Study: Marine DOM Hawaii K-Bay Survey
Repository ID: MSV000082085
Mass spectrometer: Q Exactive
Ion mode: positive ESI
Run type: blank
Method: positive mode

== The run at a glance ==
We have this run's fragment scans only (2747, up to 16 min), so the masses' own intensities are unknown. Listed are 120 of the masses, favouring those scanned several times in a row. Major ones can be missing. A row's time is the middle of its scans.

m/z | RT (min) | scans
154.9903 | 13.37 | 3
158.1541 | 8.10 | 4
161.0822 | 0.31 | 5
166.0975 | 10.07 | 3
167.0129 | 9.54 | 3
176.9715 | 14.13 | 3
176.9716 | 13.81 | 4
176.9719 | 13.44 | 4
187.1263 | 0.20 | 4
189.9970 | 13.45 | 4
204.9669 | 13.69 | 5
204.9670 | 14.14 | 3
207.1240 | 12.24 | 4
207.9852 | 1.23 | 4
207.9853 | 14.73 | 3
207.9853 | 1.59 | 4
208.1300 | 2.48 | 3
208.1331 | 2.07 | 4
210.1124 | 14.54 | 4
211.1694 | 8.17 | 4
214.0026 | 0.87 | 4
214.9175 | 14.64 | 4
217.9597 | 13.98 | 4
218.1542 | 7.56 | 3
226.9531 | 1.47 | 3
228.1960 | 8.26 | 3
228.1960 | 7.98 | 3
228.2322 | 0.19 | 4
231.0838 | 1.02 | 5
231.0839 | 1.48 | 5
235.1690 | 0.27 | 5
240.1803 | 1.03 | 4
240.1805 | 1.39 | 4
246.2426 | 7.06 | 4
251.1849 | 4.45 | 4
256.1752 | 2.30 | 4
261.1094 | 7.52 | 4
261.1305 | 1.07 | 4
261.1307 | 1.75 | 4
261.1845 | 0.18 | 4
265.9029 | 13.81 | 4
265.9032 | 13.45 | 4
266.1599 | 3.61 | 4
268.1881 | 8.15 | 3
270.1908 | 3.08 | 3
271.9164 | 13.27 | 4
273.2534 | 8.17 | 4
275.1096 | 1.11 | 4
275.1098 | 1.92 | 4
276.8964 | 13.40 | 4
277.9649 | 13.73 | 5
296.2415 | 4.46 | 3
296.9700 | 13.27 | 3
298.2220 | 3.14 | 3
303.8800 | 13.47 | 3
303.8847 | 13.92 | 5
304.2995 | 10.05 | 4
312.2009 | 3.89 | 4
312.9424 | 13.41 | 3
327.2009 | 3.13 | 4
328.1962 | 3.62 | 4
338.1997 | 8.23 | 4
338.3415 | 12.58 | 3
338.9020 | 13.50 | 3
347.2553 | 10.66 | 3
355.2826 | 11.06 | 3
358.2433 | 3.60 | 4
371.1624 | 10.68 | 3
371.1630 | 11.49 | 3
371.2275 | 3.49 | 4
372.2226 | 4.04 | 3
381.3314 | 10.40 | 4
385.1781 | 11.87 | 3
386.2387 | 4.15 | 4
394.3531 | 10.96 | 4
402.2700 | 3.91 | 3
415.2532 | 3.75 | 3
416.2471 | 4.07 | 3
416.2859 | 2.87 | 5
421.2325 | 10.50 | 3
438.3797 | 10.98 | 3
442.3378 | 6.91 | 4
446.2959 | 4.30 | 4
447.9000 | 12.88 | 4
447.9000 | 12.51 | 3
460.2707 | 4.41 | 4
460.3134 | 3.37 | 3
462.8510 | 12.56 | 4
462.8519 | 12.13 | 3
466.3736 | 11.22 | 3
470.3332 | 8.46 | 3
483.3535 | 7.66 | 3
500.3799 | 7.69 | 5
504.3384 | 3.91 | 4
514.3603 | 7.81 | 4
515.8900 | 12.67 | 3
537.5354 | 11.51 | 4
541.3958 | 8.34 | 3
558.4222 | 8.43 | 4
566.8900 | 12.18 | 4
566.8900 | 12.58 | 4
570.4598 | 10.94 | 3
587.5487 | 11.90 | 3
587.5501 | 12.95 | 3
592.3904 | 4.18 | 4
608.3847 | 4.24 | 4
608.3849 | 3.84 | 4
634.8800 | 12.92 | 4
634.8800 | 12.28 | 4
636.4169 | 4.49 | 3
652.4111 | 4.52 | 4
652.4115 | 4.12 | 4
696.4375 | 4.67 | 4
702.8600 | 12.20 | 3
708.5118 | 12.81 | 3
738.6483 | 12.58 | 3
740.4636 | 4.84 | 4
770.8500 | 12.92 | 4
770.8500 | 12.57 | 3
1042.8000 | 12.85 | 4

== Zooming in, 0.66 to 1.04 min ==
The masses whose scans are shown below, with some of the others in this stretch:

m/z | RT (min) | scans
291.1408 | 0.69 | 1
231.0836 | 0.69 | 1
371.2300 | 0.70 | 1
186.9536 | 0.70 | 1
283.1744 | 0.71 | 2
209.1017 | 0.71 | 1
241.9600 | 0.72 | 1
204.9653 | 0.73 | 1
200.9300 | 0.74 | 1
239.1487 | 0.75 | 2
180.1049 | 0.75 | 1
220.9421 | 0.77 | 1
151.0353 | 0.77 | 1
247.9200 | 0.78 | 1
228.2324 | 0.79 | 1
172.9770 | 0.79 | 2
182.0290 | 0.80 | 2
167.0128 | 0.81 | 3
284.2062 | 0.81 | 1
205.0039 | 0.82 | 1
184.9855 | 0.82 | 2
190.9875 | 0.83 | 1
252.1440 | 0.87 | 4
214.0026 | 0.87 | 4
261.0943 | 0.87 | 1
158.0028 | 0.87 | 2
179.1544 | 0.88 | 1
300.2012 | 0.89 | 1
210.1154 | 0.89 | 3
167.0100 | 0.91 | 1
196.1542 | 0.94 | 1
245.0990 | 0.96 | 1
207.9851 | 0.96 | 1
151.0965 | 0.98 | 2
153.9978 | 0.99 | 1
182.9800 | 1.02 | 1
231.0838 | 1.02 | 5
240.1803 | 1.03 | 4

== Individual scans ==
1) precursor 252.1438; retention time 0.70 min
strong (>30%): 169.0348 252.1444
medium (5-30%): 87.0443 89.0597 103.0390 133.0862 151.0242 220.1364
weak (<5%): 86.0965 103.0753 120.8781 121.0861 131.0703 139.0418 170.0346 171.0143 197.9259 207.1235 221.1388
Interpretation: C10H22NO6+; most likely C10H22NO6 as [M]+. No structure assigned. A better scan would help confirm this.
Ranked candidates for C10H22NO6 [M]+:
C[N+](C)(C)CCOC(=O)C(O)C(O)C(O)CO (in silico) 14%
none of these 86%
Peak formulas, by exact mass:
86.0965 = C5H12N+
87.0443 = C4H7O2+
89.0597 = C4H9O2+
103.0390 = C4H7O3+
103.0753 = C5H11O2+
121.0861 = C5H13O3+
131.0703 = C6H11O3+
133.0862 = C6H13O3+
151.0242 = C4H7O6+
207.1235 = C9H19O5+ (CH3NO lost)
252.1444 = C10H22NO6+ precursor

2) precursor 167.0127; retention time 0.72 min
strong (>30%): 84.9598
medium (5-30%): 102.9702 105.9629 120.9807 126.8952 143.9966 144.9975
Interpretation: Reads as inorganic or metal-containing ion.

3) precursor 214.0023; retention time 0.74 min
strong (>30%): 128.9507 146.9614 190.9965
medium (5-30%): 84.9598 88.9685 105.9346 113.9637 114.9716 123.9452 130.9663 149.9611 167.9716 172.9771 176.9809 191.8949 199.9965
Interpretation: Reads as inorganic or metal-containing ion.

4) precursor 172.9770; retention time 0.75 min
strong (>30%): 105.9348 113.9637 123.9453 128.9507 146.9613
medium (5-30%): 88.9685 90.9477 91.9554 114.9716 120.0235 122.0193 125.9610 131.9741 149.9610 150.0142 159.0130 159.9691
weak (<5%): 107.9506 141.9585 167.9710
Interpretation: Reads as inorganic or metal-containing ion.

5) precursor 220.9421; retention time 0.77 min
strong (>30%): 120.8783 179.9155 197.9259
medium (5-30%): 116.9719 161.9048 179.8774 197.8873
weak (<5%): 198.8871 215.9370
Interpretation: Reads as inorganic or metal-containing ion.

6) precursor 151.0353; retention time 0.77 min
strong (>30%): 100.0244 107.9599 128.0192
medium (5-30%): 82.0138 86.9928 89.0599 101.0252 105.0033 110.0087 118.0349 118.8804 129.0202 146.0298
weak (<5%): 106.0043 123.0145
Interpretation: Probably not a sample metabolite as such: magnesium adduct ion, MgC5H7N2O2+.

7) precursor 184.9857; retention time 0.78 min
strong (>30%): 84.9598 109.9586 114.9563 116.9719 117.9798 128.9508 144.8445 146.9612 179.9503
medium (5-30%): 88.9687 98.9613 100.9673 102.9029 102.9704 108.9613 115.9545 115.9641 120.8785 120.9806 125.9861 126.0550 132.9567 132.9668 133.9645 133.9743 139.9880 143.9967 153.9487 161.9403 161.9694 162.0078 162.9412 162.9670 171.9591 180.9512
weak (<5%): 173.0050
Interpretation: Reads as inorganic or metal-containing ion.

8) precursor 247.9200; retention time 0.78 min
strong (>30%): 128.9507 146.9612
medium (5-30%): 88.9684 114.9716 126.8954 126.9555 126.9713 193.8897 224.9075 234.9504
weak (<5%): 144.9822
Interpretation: Reads as inorganic or metal-containing ion.

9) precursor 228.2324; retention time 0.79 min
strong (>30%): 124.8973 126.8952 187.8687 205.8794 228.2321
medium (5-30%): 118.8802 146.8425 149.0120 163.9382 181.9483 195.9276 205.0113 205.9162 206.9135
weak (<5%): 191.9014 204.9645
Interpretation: Reads as inorganic or metal-containing ion. A better scan would help confirm this.

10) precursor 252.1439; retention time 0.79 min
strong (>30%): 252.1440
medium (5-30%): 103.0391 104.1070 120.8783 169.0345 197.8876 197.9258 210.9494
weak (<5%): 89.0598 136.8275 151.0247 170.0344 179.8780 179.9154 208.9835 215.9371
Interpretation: Ion formula probably C10H22NO6+. A better scan would help confirm this.

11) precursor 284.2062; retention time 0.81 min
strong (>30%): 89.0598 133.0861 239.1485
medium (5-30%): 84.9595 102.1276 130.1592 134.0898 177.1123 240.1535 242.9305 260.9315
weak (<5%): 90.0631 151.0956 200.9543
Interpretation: [M+NH4]+ of C12H26O6; best candidate, uncertain: 3,6,9,12,15-Pentaoxaheptadecan-1-ol, CCOCCOCCOCCOCCOCCO. Likely class: Organooxygen compounds.
Ranked candidates for C12H26O6 [M+NH4]+:
3,6,9,12,15-Pentaoxaheptadecan-1-ol, CCOCCOCCOCCOCCOCCO 53%
none of these 47%
Peak formulas, by exact mass:
89.0598 = C4H9O2+
133.0861 = C6H13O3+
151.0956 = C6H15O4+
239.1485 = C10H23O6+ (C2H7N lost)

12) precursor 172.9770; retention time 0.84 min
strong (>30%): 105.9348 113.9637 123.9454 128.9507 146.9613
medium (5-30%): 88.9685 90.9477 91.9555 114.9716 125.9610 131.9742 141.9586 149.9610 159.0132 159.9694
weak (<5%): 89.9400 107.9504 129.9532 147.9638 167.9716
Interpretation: Reads as inorganic or metal-containing ion.

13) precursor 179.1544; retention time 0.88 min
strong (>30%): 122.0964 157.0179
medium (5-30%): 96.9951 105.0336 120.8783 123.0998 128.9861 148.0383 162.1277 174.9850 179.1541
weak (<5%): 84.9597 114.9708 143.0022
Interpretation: C11H19N2+; most likely C11H18N2 as [M+H]+. No structure assigned.
Peak formulas, by exact mass:
122.0964 = C8H12N+ (C3H7N lost)
162.1277 = C11H16N+ (NH3 lost)
179.1541 = C11H19N2+ precursor

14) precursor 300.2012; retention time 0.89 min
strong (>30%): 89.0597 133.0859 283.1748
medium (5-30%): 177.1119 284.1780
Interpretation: Hexaethylene glycol, OCCOCCOCCOCCOCCOCCO; C12H26O7, [M+NH4]+. No standard was run. Likely class: Organooxygen compounds.
Ranked candidates for C12H26O7 [M+NH4]+:
Hexaethylene glycol, OCCOCCOCCOCCOCCOCCO 94%
none of these 6%
Peak formulas, by exact mass:
89.0597 = C4H9O2+ (piece *CCOCCO)
133.0859 = C6H13O3+ (piece *CCOCCOCCO)
283.1748 = C12H27O7+ (NH3 lost)

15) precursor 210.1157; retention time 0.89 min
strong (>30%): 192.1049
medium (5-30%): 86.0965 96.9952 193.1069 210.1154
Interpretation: C8H20NO3S+; most likely C8H19NO3S as [M+H]+. No structure assigned. A better scan would help confirm this.
Peak formulas, by exact mass:
86.0965 = C5H12N+
96.9952 = CH5O3S+
192.1049 = C8H18NO2S+ (H2O lost)
210.1154 = C8H20NO3S+ precursor

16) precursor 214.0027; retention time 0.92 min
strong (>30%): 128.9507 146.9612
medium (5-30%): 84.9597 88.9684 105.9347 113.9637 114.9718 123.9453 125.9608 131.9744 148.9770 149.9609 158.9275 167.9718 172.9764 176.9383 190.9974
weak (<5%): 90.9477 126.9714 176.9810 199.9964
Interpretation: Reads as inorganic or metal-containing ion.

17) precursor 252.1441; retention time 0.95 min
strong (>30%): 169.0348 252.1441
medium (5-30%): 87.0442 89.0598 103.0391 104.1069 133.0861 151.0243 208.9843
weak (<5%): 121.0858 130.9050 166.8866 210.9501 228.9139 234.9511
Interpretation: Small ions: 133.0861 C6H13O3+, 121.0858 C5H13O3+, 104.1069 C5H14NO+, 103.0391 C4H7O3+, 89.0598 C4H9O2+, 87.0442 C4H7O2+.

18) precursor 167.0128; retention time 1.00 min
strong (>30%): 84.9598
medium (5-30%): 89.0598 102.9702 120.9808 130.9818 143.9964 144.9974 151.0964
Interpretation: Reads as inorganic or metal-containing ion.

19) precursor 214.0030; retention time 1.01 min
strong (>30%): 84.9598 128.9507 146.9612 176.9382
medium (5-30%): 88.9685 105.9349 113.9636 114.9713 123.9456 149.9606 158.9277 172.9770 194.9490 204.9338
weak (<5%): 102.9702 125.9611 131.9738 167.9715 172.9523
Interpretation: Reads as inorganic or metal-containing ion.

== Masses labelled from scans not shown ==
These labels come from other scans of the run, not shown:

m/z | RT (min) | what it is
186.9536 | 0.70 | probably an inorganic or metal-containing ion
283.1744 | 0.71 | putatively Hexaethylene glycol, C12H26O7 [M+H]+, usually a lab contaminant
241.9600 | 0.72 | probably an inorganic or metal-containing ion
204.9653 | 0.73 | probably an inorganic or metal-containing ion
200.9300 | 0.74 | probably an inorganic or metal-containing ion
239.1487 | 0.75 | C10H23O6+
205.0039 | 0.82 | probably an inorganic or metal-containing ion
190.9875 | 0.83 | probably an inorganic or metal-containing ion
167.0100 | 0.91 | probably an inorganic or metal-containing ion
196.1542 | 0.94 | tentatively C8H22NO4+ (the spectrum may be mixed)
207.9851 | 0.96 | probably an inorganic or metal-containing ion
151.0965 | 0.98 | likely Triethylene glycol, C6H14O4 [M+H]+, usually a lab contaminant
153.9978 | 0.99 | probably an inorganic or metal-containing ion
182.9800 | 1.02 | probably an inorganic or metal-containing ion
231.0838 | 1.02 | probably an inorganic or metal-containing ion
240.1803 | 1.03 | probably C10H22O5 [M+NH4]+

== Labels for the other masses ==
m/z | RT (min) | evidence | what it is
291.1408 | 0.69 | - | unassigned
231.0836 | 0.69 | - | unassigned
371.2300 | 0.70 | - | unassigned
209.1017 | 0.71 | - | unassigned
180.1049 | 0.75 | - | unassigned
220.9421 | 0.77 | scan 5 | probably an inorganic or metal-containing ion
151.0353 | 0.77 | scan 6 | probably a magnesium adduct ion
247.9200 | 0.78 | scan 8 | probably an inorganic or metal-containing ion
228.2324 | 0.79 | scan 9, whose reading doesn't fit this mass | unassigned
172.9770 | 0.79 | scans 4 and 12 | probably an inorganic or metal-containing ion
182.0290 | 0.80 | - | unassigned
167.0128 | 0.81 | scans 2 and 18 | probably an inorganic or metal-containing ion
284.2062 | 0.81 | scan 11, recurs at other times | tentatively 3,6,9,12,15-Pentaoxaheptadecan-1-ol, C12H26O6 [M+NH4]+, usually a lab contaminant (perhaps background, or a peak's tail)
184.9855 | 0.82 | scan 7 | probably an inorganic or metal-containing ion
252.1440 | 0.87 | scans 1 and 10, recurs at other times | probably C10H22NO6 [M]+ (perhaps background, or a peak's tail)
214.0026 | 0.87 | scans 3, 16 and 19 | probably an inorganic or metal-containing ion
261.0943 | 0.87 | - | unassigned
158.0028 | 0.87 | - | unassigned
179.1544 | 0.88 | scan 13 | probably C11H18N2 [M+H]+
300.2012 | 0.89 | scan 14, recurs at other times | Hexaethylene glycol, C12H26O7 [M+NH4]+, usually a lab contaminant (perhaps background, or a peak's tail)
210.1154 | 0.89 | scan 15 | probably C8H19NO3S [M+H]+
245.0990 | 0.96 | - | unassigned